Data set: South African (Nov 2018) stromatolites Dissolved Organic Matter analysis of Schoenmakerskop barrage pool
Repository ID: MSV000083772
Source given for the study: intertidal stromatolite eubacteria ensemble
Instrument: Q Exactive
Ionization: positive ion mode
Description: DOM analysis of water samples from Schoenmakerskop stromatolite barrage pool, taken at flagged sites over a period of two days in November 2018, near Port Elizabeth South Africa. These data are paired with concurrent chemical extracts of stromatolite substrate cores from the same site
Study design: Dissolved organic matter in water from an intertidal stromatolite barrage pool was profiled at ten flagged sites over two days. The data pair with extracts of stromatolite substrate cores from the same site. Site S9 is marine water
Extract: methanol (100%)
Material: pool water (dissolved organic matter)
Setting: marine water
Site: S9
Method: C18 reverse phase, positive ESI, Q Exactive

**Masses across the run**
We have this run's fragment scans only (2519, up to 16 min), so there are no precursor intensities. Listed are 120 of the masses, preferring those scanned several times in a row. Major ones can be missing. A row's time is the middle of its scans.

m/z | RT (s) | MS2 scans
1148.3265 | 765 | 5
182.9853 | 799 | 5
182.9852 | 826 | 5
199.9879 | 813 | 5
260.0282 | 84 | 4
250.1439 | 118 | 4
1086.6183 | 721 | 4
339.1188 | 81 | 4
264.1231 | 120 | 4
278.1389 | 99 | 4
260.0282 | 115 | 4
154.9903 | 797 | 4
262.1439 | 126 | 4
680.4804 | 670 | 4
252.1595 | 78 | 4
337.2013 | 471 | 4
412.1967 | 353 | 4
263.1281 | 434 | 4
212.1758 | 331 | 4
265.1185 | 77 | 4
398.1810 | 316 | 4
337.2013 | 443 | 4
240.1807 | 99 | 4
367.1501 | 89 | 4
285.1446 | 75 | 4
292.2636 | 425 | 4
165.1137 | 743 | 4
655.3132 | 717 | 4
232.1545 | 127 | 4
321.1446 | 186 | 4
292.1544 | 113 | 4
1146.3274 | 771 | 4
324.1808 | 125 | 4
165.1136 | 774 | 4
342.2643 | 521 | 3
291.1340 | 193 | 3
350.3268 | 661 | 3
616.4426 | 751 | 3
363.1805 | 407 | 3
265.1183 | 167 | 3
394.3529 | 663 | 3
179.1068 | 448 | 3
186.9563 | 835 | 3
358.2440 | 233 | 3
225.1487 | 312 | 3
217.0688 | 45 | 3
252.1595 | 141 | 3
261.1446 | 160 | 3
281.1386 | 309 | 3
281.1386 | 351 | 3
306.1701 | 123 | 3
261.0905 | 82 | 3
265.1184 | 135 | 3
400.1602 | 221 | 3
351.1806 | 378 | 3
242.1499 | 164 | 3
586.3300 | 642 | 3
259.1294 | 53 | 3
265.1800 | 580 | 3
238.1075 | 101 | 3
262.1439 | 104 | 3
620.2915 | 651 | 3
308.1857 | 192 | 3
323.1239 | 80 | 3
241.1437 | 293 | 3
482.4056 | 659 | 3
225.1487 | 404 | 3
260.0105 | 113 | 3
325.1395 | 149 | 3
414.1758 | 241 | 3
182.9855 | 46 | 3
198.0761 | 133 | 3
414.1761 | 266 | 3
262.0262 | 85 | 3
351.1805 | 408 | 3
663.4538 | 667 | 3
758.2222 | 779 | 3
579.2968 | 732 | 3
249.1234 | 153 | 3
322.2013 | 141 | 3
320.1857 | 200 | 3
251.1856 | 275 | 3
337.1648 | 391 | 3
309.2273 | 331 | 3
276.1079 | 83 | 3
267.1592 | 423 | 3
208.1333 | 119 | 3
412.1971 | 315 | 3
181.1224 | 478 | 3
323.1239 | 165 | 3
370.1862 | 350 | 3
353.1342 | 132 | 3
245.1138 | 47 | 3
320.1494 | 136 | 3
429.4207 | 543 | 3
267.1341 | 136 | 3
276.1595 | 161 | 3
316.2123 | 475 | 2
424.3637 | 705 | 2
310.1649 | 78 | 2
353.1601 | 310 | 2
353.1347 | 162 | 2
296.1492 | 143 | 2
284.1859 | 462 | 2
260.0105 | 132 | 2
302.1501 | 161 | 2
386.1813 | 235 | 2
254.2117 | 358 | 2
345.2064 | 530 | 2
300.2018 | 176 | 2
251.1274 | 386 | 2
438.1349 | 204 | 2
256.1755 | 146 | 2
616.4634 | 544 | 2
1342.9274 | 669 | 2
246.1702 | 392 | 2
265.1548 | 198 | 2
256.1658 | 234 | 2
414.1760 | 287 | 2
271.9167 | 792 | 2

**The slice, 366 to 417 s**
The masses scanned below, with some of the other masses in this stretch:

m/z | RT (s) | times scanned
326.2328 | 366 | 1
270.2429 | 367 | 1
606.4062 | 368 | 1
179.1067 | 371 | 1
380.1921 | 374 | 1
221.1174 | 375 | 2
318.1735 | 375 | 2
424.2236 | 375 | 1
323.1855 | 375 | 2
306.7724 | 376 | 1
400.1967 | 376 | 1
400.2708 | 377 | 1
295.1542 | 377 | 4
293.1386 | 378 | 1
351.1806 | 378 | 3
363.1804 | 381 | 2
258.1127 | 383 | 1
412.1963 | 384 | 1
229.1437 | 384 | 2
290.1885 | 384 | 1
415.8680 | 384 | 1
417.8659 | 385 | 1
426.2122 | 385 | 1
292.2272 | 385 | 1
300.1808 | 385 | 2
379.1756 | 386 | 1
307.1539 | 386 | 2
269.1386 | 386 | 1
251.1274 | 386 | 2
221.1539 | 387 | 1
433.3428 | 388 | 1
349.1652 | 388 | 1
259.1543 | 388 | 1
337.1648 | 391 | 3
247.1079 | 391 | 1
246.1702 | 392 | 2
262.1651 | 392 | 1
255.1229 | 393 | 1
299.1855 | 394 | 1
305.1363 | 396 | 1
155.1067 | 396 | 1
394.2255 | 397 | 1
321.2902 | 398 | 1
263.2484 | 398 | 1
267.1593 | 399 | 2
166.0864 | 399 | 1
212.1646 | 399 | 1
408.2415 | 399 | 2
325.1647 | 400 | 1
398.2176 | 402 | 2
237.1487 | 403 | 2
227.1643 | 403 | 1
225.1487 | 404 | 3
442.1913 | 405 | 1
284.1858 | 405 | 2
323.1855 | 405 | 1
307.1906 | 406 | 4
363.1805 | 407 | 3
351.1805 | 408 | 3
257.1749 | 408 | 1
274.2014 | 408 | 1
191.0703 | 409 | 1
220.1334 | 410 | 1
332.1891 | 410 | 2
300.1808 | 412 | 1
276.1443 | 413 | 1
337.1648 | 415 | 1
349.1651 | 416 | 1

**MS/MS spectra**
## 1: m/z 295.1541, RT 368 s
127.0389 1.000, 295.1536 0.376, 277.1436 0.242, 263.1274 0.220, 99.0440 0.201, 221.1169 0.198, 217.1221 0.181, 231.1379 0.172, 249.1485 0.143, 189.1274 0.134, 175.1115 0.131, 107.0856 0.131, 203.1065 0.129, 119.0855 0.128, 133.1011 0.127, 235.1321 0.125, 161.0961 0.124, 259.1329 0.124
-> C16H23O5+; most likely C16H22O5 as [M+H]+. No structure assigned.
Peak assignments: m/z 295.1536 precursor | m/z 277.1436 C16H21O4+ (H2O lost) | m/z 263.1274 C15H19O4+ (CH4O lost) | m/z 259.1329 C16H19O3+ (2 H2O lost) | m/z 249.1485 C15H21O3+ (CH2O2 lost) | m/z 235.1321 C14H19O3+ (C2H4O2 lost) | m/z 231.1379 C15H19O2+ (CH2O2 + H2O lost) | m/z 221.1169 C13H17O3+ (C3H6O2 lost) | m/z 217.1221 C14H17O2+ (C2H6O3 lost) | m/z 203.1065 C13H15O2+ (C3H8O3 lost) | m/z 189.1274 C13H17O+ (C3H6O4 lost) | m/z 175.1115 C12H15O+ (C4H8O4 lost) | m/z 161.0961 C11H13O+ (C5H10O4 lost) | m/z 133.1011 C10H13+ (C6H10O5 lost) | m/z 127.0389 C6H7O3+ (C10H16O2 lost) | m/z 119.0855 C9H11+ (C7H12O5 lost) | m/z 107.0856 C8H11+ (C8H12O5 lost) | m/z 99.0440 C5H7O2+ (C11H16O3 lost)

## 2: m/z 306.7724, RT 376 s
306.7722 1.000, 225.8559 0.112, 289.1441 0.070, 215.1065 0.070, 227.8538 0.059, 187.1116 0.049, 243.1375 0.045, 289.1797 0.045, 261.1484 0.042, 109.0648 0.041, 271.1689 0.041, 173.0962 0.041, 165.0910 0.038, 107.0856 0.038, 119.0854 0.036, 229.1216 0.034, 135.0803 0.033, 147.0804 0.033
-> No confident match or formula.

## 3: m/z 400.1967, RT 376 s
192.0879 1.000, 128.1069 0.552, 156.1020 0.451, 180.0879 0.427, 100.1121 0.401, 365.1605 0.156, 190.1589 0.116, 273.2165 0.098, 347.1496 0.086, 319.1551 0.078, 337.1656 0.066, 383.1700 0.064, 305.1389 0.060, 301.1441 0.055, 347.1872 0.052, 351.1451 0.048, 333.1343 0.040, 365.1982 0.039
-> Best ion formula, uncertain: C19H30NO8+. This ion alone may not settle the call.
Peak assignments: m/z 383.1700 C19H27O8+ (NH3 lost) | m/z 365.1605 C19H25O7+ (H2O + NH3 lost) | m/z 347.1496 C19H23O6+ (2 H2O + NH3 lost) | m/z 337.1656 C18H25O6+ (CH5NO2 lost) | m/z 305.1389 C17H21O5+ | m/z 301.1441 C18H21O4+ | m/z 190.1589 C13H20N+ | m/z 156.1020 C8H14NO2+ | m/z 128.1069 C7H14NO+ | m/z 100.1121 C6H14N+

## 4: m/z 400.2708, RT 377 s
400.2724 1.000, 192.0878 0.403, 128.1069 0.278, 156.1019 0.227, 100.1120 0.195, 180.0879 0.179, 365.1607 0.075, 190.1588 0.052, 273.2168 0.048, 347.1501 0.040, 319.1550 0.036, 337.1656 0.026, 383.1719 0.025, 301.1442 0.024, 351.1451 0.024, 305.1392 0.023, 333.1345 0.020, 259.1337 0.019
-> Small ions: 156.1019 C8H14NO2+, 128.1069 C7H14NO+, 100.1120 C6H14N+.

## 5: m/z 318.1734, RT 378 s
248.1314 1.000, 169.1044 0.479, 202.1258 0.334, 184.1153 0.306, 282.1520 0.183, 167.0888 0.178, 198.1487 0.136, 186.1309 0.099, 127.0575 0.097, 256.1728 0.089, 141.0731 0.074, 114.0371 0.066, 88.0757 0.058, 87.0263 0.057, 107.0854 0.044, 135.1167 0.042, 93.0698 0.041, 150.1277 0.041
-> C15H28NO4S+; most likely C15H27NO4S as [M+H]+. No structure assigned. Class: Carboxylic acids and derivatives.
Peak assignments: m/z 282.1520 C15H24NO2S+ (2 H2O lost) | m/z 256.1728 C14H26NOS+ (CH2O3 lost) | m/z 248.1314 C11H22NO3S+ (C4H6O lost) | m/z 202.1258 C10H20NOS+ (C5H8O3 lost) | m/z 198.1487 C11H20NO2+ (C4H8O2S lost) | m/z 186.1309 C10H20NS+ (C5H8O4 lost) | m/z 184.1153 C10H18NS+ (C5H10O4 lost) | m/z 169.1044 C10H17S+ (C5H11NO4 lost) | m/z 167.0888 C10H15S+ (C5H13NO4 lost) | m/z 150.1277 C10H16N+ (C5H12O4S lost) | m/z 141.0731 C8H13S+ (C7H15NO4 lost) | m/z 135.1167 C10H15+ (C5H13NO4S lost) | m/z 127.0575 C7H11S+ (C8H17NO4 lost) | m/z 114.0371 C5H8NS+ | m/z 107.0854 C8H11+ | m/z 93.0698 C7H9+ | m/z 88.0757 C4H10NO+ | m/z 87.0263 C4H7S+

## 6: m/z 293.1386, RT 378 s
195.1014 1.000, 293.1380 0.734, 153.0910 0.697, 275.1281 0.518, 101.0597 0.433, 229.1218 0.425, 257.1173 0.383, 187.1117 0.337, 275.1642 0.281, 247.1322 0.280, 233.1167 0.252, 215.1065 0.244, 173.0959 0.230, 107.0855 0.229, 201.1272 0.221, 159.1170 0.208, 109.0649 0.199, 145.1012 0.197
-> The ion is C16H21O5+.
Peak assignments: m/z 293.1380 precursor | m/z 275.1281 C16H19O4+ (H2O lost) | m/z 257.1173 C16H17O3+ (2 H2O lost) | m/z 247.1322 C15H19O3+ (CH2O2 lost) | m/z 233.1167 C14H17O3+ (C2H4O2 lost) | m/z 229.1218 C15H17O2+ (CH2O2 + H2O lost) | m/z 215.1065 C14H15O2+ (C2H6O3 lost) | m/z 201.1272 C14H17O+ (C2H4O4 lost) | m/z 195.1014 C11H15O3+ (C5H6O2 lost) | m/z 187.1117 C13H15O+ (C3H6O4 lost) | m/z 173.0959 C12H13O+ (C4H8O4 lost) | m/z 159.1170 C12H15+ (C4H6O5 lost) | m/z 153.0910 C9H13O2+ (C7H8O3 lost) | m/z 145.1012 C11H13+ (C5H8O5 lost) | m/z 109.0649 C7H9O+ (C9H12O4 lost) | m/z 107.0855 C8H11+ (C8H10O5 lost) | m/z 101.0597 C5H9O2+ (C11H12O3 lost)

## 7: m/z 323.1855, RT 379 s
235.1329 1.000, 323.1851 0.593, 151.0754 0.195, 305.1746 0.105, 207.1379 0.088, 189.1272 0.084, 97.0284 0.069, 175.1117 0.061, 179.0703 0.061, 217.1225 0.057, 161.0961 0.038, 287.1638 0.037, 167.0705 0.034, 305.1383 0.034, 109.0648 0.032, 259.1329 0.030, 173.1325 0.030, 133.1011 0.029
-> The ion is C18H27O5+.
Peak assignments: m/z 323.1851 precursor | m/z 305.1746 C18H25O4+ (H2O lost) | m/z 235.1329 C14H19O3+ (C4H8O2 lost) | m/z 217.1225 C14H17O2+ (C4H10O3 lost) | m/z 207.1379 C13H19O2+ (C5H8O3 lost) | m/z 189.1272 C13H17O+ (C5H10O4 lost) | m/z 179.0703 C10H11O3+ (C8H16O2 lost) | m/z 175.1117 C12H15O+ (C6H12O4 lost) | m/z 151.0754 C9H11O2+ (C9H16O3 lost) | m/z 97.0284 C5H5O2+

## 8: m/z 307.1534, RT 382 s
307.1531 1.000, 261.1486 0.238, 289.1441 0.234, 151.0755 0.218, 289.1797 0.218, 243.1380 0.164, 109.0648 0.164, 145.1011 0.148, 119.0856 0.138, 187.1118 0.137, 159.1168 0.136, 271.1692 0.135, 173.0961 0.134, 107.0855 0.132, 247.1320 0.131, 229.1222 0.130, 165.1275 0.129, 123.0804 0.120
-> C17H23O5+; most likely C17H22O5 as [M+H]+. No structure assigned.
Peak assignments: m/z 307.1531 precursor | m/z 289.1441 C17H21O4+ (H2O lost) | m/z 261.1486 C16H21O3+ (CH2O2 lost) | m/z 247.1320 C15H19O3+ (C2H4O2 lost) | m/z 243.1380 C16H19O2+ (CH2O2 + H2O lost) | m/z 229.1222 C15H17O2+ (C2H6O3 lost) | m/z 187.1118 C13H15O+ (C4H8O4 lost) | m/z 173.0961 C12H13O+ (C5H10O4 lost) | m/z 165.1275 C11H17O+ (C6H6O4 lost) | m/z 159.1168 C12H15+ (C5H8O5 lost) | m/z 151.0755 C9H11O2+ (C8H12O3 lost) | m/z 145.1011 C11H13+ (C6H10O5 lost) | m/z 123.0804 C8H11O+ (C9H12O4 lost) | m/z 119.0856 C9H11+ (C8H12O5 lost) | m/z 109.0648 C7H9O+ (C10H14O4 lost) | m/z 107.0855 C8H11+

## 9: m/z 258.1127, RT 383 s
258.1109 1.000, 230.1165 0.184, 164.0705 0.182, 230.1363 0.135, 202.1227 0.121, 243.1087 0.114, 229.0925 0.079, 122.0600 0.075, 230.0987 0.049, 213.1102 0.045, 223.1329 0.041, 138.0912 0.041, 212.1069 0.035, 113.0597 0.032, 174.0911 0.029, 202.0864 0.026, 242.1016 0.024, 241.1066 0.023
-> Best ion formula, uncertain: C15H16NO3+.

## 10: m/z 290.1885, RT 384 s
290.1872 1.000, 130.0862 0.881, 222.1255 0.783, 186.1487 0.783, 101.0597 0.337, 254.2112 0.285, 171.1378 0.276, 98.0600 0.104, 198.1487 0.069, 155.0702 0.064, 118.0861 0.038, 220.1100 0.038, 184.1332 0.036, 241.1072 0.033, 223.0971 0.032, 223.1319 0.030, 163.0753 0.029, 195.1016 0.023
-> Mass differences fit HCl to 254.2112, C5H8 to 222.1255. Small ions: 171.1378 C10H19O2+, 130.0862 C6H12NO2+, 101.0597 C5H9O2+, 98.0600 C5H8NO+. Tentative formulas, best first: C14H29NO3P+, score 0.19.

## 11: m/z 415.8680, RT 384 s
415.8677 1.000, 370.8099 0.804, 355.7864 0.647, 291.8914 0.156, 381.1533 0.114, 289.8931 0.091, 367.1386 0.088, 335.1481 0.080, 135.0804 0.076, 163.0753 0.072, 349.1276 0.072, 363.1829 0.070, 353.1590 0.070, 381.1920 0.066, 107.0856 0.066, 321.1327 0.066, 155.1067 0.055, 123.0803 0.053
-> Mass differences fit C2H7N to 370.8099. Small ions: 155.1067 C9H15O2+, 135.0804 C9H11O+, 123.0803 C8H11O+, 107.0856 C8H11+.

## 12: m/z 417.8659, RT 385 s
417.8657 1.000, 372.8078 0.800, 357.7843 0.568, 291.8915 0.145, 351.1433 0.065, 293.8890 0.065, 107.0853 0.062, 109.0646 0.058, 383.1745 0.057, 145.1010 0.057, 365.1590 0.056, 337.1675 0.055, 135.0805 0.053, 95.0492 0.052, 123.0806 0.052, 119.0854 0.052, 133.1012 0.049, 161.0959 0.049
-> Mass differences fit C2H7N to 372.8078. Small ions: 145.1010 C11H13+, 135.0805 C9H11O+, 133.1012 C10H13+, 123.0806 C8H11O+, 119.0854 C9H11+, 109.0646 C7H9O+, 107.0853 C8H11+, 95.0492 C6H7O+.

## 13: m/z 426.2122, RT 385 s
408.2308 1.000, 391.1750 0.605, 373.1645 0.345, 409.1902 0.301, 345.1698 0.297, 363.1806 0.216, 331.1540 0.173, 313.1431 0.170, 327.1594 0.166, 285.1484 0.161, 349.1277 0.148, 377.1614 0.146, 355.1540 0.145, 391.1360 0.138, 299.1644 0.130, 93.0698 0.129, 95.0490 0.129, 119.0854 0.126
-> C21H32NO8+; most likely C21H28O8 as [M+NH4]+. No structure assigned.
Peak assignments: m/z 391.1750 C21H27O7+ (H2O + NH3 lost) | m/z 373.1645 C21H25O6+ (2 H2O + NH3 lost) | m/z 363.1806 C20H27O6+ (CH5NO2 lost) | m/z 355.1540 C21H23O5+ | m/z 349.1277 C18H21O7+ | m/z 345.1698 C20H25O5+ | m/z 331.1540 C19H23O5+ | m/z 327.1594 C20H23O4+ | m/z 313.1431 C19H21O4+ | m/z 299.1644 C19H23O3+ | m/z 285.1484 C18H21O3+ | m/z 119.0854 C9H11+ | m/z 95.0490 C6H7O+ | m/z 93.0698 C7H9+

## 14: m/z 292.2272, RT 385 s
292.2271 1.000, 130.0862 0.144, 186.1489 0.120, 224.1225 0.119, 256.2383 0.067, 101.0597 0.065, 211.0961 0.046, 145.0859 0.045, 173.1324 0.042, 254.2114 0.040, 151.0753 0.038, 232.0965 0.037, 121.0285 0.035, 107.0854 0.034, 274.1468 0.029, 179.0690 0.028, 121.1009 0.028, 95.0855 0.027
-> Small ions: 173.1324 C13H17+, 151.0753 C9H11O2+, 130.0862 C6H12NO2+, 121.1009 C9H13+, 107.0854 C8H11+, 101.0597 C5H9O2+, 95.0855 C7H11+.

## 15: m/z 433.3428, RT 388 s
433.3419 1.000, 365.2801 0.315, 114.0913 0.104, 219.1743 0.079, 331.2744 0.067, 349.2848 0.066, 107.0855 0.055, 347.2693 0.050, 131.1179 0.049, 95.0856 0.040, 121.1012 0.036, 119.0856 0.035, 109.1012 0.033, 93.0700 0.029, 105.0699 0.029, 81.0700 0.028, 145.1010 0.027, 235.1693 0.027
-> Best ion formula, uncertain: C26H45N2O3+.
Peak assignments: m/z 433.3419 precursor | m/z 365.2801 C21H37N2O3+ (C5H8 lost) | m/z 349.2848 C21H37N2O2+ (C5H8O lost) | m/z 347.2693 C21H35N2O2+ (C5H10O lost) | m/z 331.2744 C21H35N2O+ (C5H10O2 lost) | m/z 235.1693 C15H23O2+ (C11H22N2O lost) | m/z 219.1743 C15H23O+ | m/z 145.1010 C11H13+ | m/z 131.1179 C6H15N2O+ | m/z 121.1012 C9H13+ | m/z 119.0856 C9H11+ | m/z 114.0913 C6H12NO+ | m/z 109.1012 C8H13+ | m/z 107.0855 C8H11+ | m/z 105.0699 C8H9+ | m/z 95.0856 C7H11+ | m/z 93.0700 C7H9+ | m/z 81.0700 C6H9+

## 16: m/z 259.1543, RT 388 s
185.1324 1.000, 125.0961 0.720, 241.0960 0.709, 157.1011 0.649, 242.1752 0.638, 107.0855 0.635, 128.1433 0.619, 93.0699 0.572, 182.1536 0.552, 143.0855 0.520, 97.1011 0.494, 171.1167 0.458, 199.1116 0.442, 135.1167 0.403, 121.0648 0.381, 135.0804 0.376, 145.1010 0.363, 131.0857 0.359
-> Best ion formula, uncertain: C13H23O5+. A better scan would help confirm this.
Peak assignments: m/z 157.1011 C12H13+ | m/z 145.1010 C11H13+ | m/z 143.0855 C11H11+ | m/z 135.1167 C10H15+ (C3H8O5 lost) | m/z 135.0804 C9H11O+ | m/z 131.0857 C10H11+ | m/z 125.0961 C8H13O+ (C5H10O4 lost) | m/z 121.0648 C8H9O+ | m/z 107.0855 C8H11+ (C5H12O5 lost) | m/z 97.1011 C7H13+ (C6H10O5 lost) | m/z 93.0699 C7H9+ (C6H14O5 lost)

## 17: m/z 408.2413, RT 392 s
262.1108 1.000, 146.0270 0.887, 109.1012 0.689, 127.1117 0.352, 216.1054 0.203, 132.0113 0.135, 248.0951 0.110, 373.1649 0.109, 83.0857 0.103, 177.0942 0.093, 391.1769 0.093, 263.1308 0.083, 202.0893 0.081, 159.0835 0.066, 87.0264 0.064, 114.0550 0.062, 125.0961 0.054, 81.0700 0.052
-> C19H38NO6S+; most likely C19H37NO6S as [M+H]+. No structure assigned.
Peak assignments: m/z 263.1308 C12H23O4S+ (C7H15NO2 lost) | m/z 262.1108 C11H20NO4S+ (C8H18O2 lost) | m/z 248.0951 C10H18NO4S+ (C9H20O2 lost) | m/z 216.1054 C10H18NO2S+ (C9H20O4 lost) | m/z 202.0893 C9H16NO2S+ | m/z 177.0942 C8H17O2S+ | m/z 159.0835 C8H15OS+ | m/z 146.0270 C5H8NO2S+ | m/z 132.0113 C4H6NO2S+ | m/z 127.1117 C8H15O+ | m/z 125.0961 C8H13O+ | m/z 114.0550 C5H8NO2+ | m/z 109.1012 C8H13+ | m/z 87.0264 C4H7S+ | m/z 83.0857 C6H11+ | m/z 81.0700 C6H9+

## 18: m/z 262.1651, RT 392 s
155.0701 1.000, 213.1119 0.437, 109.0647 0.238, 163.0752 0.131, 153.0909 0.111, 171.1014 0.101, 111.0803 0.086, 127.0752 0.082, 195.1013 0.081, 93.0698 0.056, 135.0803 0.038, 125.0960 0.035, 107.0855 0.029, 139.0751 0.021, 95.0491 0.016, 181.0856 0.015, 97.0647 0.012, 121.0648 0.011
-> C12H24NO5+; most likely C12H20O5 as [M+NH4]+. No structure assigned.
Peak assignments: m/z 213.1119 C11H17O4+ | m/z 195.1013 C11H15O3+ | m/z 171.1014 C9H15O3+ (C3H9NO2 lost) | m/z 163.0752 C10H11O2+ | m/z 153.0909 C9H13O2+ | m/z 127.0752 C7H11O2+ (C5H13NO3 lost) | m/z 111.0803 C7H11O+ (C5H13NO4 lost) | m/z 109.0647 C7H9O+ | m/z 93.0698 C7H9+

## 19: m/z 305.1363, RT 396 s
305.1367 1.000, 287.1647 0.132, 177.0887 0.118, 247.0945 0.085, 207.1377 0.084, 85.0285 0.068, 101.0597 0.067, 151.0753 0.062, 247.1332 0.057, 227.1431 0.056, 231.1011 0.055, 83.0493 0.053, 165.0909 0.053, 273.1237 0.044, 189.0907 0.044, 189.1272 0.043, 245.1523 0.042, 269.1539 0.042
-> C15H22NaO5+; most likely C15H22O5 as [M+Na]+. No structure assigned.
Peak assignments: m/z 305.1367 precursor | m/z 247.1332 C15H19O3+ | m/z 247.0945 C12H16NaO4+ (C3H6O lost) | m/z 231.1011 C14H15O3+ | m/z 207.1377 C13H19O2+ (C2H3NaO3 lost) | m/z 189.1272 C13H17O+ (C2H5NaO4 lost) | m/z 189.0907 C12H13O2+ | m/z 177.0887 C9H14NaO2+ (C6H8O3 lost) | m/z 165.0909 C10H13O2+ (C5H9NaO3 lost) | m/z 151.0753 C9H11O2+ (C6H11NaO3 lost) | m/z 101.0597 C5H9O2+ | m/z 85.0285 C4H5O2+ | m/z 83.0493 C5H7O+

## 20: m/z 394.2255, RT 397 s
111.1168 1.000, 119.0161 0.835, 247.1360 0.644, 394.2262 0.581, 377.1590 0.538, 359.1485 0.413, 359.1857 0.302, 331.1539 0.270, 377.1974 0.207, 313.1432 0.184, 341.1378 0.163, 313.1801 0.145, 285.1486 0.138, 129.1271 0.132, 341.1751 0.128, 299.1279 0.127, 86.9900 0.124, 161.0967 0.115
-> Small ions: 129.1271 C8H17O+, 111.1168 C8H15+. Tentative formulas, best first: C18H36NO6S+, score 0.25.

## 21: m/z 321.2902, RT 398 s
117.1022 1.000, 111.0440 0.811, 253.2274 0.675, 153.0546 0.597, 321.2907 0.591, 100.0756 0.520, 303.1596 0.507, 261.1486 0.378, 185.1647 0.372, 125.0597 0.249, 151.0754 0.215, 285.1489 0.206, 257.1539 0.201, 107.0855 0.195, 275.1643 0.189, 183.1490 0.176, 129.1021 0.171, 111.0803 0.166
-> Best ion formula, uncertain: C20H37N2O+. A better scan would help confirm this.
Peak assignments: m/z 321.2907 precursor | m/z 253.2274 C15H29N2O+ (C5H8 lost) | m/z 185.1647 C10H21N2O+ (C10H16 lost) | m/z 183.1490 C10H19N2O+ (C10H18 lost) | m/z 129.1021 C6H13N2O+ (C14H24 lost) | m/z 117.1022 C5H13N2O+ | m/z 111.0803 C7H11O+ | m/z 107.0855 C8H11+ | m/z 100.0756 C5H10NO+

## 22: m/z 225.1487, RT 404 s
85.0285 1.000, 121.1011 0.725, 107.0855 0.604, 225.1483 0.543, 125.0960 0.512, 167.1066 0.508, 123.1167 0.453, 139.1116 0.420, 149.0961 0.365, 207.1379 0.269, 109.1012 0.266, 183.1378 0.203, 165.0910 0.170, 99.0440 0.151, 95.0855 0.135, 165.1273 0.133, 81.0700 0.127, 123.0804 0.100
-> The ion is C13H21O3+.
Peak assignments: m/z 225.1483 precursor | m/z 207.1379 C13H19O2+ (H2O lost) | m/z 183.1378 C11H19O2+ (C2H2O lost) | m/z 167.1066 C10H15O2+ (C3H6O lost) | m/z 165.1273 C11H17O+ (C2H4O2 lost) | m/z 165.0910 C10H13O2+ (C3H8O lost) | m/z 149.0961 C10H13O+ (C3H8O2 lost) | m/z 139.1116 C9H15O+ (C4H6O2 lost) | m/z 125.0960 C8H13O+ (C5H8O2 lost) | m/z 123.1167 C9H15+ (C4H6O3 lost) | m/z 123.0804 C8H11O+ (C5H10O2 lost) | m/z 121.1011 C9H13+ (C4H8O3 lost) | m/z 109.1012 C8H13+ (C5H8O3 lost) | m/z 107.0855 C8H11+ (C5H10O3 lost) | m/z 99.0440 C5H7O2+ (C8H14O lost) | m/z 95.0855 C7H11+ (C6H10O3 lost) | m/z 85.0285 C4H5O2+ (C9H16O lost) | m/z 81.0700 C6H9+ (C7H12O3 lost)

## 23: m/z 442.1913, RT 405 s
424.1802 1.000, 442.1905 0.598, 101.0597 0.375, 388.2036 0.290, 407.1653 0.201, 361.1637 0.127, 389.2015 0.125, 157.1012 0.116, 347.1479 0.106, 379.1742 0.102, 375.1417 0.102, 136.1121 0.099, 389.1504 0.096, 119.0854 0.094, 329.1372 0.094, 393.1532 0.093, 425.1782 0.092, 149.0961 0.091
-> Mass differences fit H2O to 424.1802. Small ions: 157.1012 C12H13+, 149.0961 C10H13O+, 136.1121 C9H14N+, 119.0854 C9H11+, 101.0597 C5H9O2+.

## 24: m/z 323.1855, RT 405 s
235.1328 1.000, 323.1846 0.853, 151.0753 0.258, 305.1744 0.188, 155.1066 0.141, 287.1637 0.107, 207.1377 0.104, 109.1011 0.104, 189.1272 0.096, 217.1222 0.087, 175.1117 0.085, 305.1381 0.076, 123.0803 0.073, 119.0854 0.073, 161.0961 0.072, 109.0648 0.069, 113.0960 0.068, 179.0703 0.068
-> The ion is C18H27O5+.
Peak assignments: m/z 323.1846 precursor | m/z 305.1744 C18H25O4+ (H2O lost) | m/z 287.1637 C18H23O3+ (2 H2O lost) | m/z 235.1328 C14H19O3+ (C4H8O2 lost) | m/z 217.1222 C14H17O2+ (C4H10O3 lost) | m/z 207.1377 C13H19O2+ (C5H8O3 lost) | m/z 189.1272 C13H17O+ (C5H10O4 lost) | m/z 179.0703 C10H11O3+ (C8H16O2 lost) | m/z 175.1117 C12H15O+ (C6H12O4 lost) | m/z 161.0961 C11H13O+ (C7H14O4 lost) | m/z 155.1066 C9H15O2+ (C9H12O3 lost) | m/z 151.0753 C9H11O2+ (C9H16O3 lost) | m/z 123.0803 C8H11O+ | m/z 119.0854 C9H11+ | m/z 113.0960 C7H13O+ | m/z 109.1011 C8H13+ | m/z 109.0648 C7H9O+

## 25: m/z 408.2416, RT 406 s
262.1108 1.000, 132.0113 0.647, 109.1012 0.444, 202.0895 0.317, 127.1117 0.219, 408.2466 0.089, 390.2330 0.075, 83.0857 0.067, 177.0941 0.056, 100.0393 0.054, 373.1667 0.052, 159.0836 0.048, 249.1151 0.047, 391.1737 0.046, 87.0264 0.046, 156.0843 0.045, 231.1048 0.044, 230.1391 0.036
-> C19H38NO6S+; most likely C19H37NO6S as [M+H]+. No structure assigned.
Peak assignments: m/z 262.1108 C11H20NO4S+ (C8H18O2 lost) | m/z 249.1151 C11H21O4S+ (C8H17NO2 lost) | m/z 231.1048 C11H19O3S+ (C8H19NO3 lost) | m/z 202.0895 C9H16NO2S+ | m/z 177.0941 C8H17O2S+ | m/z 159.0836 C8H15OS+ | m/z 156.0843 C8H14NS+ | m/z 132.0113 C4H6NO2S+ | m/z 127.1117 C8H15O+ | m/z 109.1012 C8H13+ | m/z 100.0393 C4H6NO2+ | m/z 87.0264 C4H7S+ | m/z 83.0857 C6H11+

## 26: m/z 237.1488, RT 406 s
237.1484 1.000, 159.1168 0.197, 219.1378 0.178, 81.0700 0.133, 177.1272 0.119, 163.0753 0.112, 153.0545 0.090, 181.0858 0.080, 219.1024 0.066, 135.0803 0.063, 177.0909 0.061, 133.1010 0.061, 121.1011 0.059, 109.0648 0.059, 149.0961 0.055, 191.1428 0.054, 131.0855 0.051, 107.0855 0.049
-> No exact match. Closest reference: parthenolide, C=C1C(=O)OC2C1CCC(C)=CCCC1(C)OC21 ([M+H]+ 249.1485), shifted by -12.0000 (-C). (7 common, 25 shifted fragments) That gives C14H20O3 ([M+H]+). The link is tentative.
Peak assignments: m/z 237.1484 precursor | m/z 219.1378 C14H19O2+ (H2O lost) | m/z 191.1428 C13H19O+ (CH2O2 lost) | m/z 177.1272 C12H17O+ (C2H4O2 lost) | m/z 177.0909 C11H13O2+ (C3H8O lost) | m/z 163.0753 C10H11O2+ (C4H10O lost) | m/z 159.1168 C12H15+ (C2H6O3 lost) | m/z 149.0961 C10H13O+ (C4H8O2 lost) | m/z 135.0803 C9H11O+ (C5H10O2 lost) | m/z 133.1010 C10H13+ (C4H8O3 lost) | m/z 131.0855 C10H11+ (C4H10O3 lost) | m/z 121.1011 C9H13+ (C5H8O3 lost) | m/z 109.0648 C7H9O+ (C7H12O2 lost) | m/z 107.0855 C8H11+ (C6H10O3 lost) | m/z 81.0700 C6H9+ (C8H12O3 lost)

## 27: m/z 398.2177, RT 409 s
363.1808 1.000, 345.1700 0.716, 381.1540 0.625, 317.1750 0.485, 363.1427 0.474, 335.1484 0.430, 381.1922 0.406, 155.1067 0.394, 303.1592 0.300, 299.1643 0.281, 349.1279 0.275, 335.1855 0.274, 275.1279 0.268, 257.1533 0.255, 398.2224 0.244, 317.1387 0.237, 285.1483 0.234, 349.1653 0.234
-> C20H32NO7+; most likely C20H28O7 as [M+NH4]+. No structure assigned.
Peak assignments: m/z 363.1808 C20H27O6+ (H2O + NH3 lost) | m/z 349.1653 C19H25O6+ | m/z 345.1700 C20H25O5+ (2 H2O + NH3 lost) | m/z 335.1855 C19H27O5+ (CH5NO2 lost) | m/z 335.1484 C18H23O6+ | m/z 317.1750 C19H25O4+ | m/z 317.1387 C18H21O5+ | m/z 303.1592 C18H23O4+ | m/z 299.1643 C19H23O3+ | m/z 285.1483 C18H21O3+ | m/z 257.1533 C17H21O2+ | m/z 155.1067 C9H15O2+

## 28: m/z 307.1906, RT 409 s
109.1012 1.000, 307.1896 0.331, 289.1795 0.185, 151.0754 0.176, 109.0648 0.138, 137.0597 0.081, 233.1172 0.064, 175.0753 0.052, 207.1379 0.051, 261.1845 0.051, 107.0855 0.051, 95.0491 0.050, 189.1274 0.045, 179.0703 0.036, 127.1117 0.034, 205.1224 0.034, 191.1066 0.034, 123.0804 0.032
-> The ion is C18H27O4+.
Peak assignments: m/z 307.1896 precursor | m/z 289.1795 C18H25O3+ (H2O lost) | m/z 261.1845 C17H25O2+ (CH2O2 lost) | m/z 233.1172 C14H17O3+ (C4H10O lost) | m/z 207.1379 C13H19O2+ (C5H8O2 lost) | m/z 189.1274 C13H17O+ (C5H10O3 lost) | m/z 175.0753 C11H11O2+ (C7H16O2 lost) | m/z 151.0754 C9H11O2+ (C9H16O2 lost) | m/z 137.0597 C8H9O2+ (C10H18O2 lost) | m/z 109.1012 C8H13+ (C10H14O4 lost) | m/z 109.0648 C7H9O+ (C11H18O3 lost) | m/z 107.0855 C8H11+ | m/z 95.0491 C6H7O+

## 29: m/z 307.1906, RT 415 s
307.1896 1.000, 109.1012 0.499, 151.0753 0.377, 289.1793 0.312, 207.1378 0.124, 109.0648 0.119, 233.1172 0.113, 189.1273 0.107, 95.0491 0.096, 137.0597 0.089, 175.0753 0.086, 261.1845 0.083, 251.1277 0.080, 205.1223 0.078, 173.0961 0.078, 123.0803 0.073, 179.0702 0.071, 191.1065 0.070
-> The ion is C18H27O4+.
Peak assignments: m/z 307.1896 precursor | m/z 289.1793 C18H25O3+ (H2O lost) | m/z 261.1845 C17H25O2+ (CH2O2 lost) | m/z 251.1277 C14H19O4+ (C4H8 lost) | m/z 233.1172 C14H17O3+ (C4H10O lost) | m/z 207.1378 C13H19O2+ (C5H8O2 lost) | m/z 205.1223 C13H17O2+ (C5H10O2 lost) | m/z 191.1065 C12H15O2+ (C6H12O2 lost) | m/z 189.1273 C13H17O+ (C5H10O3 lost) | m/z 179.0702 C10H11O3+ (C8H16O lost) | m/z 175.0753 C11H11O2+ (C7H16O2 lost) | m/z 173.0961 C12H13O+ (C6H14O3 lost) | m/z 151.0753 C9H11O2+ (C9H16O2 lost) | m/z 137.0597 C8H9O2+ (C10H18O2 lost) | m/z 123.0803 C8H11O+ (C10H16O3 lost) | m/z 109.1012 C8H13+ (C10H14O4 lost) | m/z 109.0648 C7H9O+ (C11H18O3 lost) | m/z 95.0491 C6H7O+

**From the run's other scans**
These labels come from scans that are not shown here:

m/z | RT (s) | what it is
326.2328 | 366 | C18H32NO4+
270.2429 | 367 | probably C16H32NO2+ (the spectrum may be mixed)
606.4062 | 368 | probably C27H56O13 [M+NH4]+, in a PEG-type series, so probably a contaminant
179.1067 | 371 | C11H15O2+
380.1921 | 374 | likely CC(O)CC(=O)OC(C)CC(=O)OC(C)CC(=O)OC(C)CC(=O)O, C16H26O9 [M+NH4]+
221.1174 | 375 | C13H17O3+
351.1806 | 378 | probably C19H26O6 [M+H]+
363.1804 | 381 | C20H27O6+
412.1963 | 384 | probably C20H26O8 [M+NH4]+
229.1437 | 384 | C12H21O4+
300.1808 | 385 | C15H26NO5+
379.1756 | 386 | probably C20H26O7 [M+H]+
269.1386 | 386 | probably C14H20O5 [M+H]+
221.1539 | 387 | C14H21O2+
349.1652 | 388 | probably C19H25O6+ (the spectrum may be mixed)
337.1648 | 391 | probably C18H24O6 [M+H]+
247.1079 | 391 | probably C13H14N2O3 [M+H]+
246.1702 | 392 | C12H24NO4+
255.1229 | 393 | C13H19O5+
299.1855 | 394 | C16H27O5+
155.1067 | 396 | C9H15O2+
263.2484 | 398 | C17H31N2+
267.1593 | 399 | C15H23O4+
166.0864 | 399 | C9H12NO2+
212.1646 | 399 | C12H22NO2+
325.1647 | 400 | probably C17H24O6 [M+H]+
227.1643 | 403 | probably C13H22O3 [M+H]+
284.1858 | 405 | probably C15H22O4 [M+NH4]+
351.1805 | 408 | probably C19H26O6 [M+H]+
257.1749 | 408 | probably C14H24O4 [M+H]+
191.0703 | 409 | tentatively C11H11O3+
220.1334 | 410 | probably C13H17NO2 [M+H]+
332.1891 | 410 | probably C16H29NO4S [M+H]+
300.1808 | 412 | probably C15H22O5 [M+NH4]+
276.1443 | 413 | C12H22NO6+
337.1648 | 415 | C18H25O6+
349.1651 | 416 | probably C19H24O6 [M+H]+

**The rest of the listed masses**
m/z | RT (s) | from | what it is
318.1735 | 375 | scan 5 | probably C15H27NO4S [M+H]+
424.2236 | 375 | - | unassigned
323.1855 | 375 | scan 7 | C18H27O5+
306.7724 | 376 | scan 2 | unassigned
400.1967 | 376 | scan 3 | tentatively C19H30NO8+
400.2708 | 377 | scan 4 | unassigned
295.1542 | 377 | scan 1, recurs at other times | probably C16H22O5 [M+H]+ (perhaps background, or a peak's tail)
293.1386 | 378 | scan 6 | C16H21O5+
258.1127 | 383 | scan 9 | tentatively C15H16NO3+
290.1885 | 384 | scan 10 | unassigned
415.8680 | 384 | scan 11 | unassigned
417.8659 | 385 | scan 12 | unassigned
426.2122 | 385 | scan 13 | probably C21H28O8 [M+NH4]+
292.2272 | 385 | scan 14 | unassigned
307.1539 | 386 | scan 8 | probably C17H22O5 [M+H]+
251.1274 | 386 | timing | probably [M+H-H2O]+ of the molecule that gives 269.1386 (C14H20O5)
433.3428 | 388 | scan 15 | tentatively C26H45N2O3+
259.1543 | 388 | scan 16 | tentatively C13H23O5+
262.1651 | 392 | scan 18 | probably C12H20O5 [M+NH4]+
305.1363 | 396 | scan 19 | probably C15H22O5 [M+Na]+
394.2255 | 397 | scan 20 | unassigned
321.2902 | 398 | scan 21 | tentatively C20H37N2O+
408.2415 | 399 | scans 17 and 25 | probably C19H37NO6S [M+H]+
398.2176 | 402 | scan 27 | probably C20H28O7 [M+NH4]+
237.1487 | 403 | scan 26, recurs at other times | probably C14H20O3 [M+H]+ (perhaps background, or a peak's tail)
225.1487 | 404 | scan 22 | C13H21O3+
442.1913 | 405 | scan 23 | unassigned
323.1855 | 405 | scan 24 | C18H27O5+
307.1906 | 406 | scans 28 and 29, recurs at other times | C18H27O4+ (perhaps background, or a peak's tail)
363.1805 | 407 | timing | probably [M+H-H2O]+ of the molecule that gives 398.2176 (C20H28O7)
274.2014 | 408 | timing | probably [M+NH4]+ of the molecule that gives 257.1749 (C14H24O4)

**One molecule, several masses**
- At 386 s, 2 masses probably come from one molecule, C14H20O5: 269.1386 [M+H]+ and 251.1274 [M+H-H2O]+.
- At 402 s, 2 masses probably come from one molecule, C20H28O7: 398.2176 [M+NH4]+ and 363.1805 [M+H-H2O]+.
- At 408 s, 2 masses probably come from one molecule, C14H24O4: 257.1749 [M+H]+ and 274.2014 [M+NH4]+.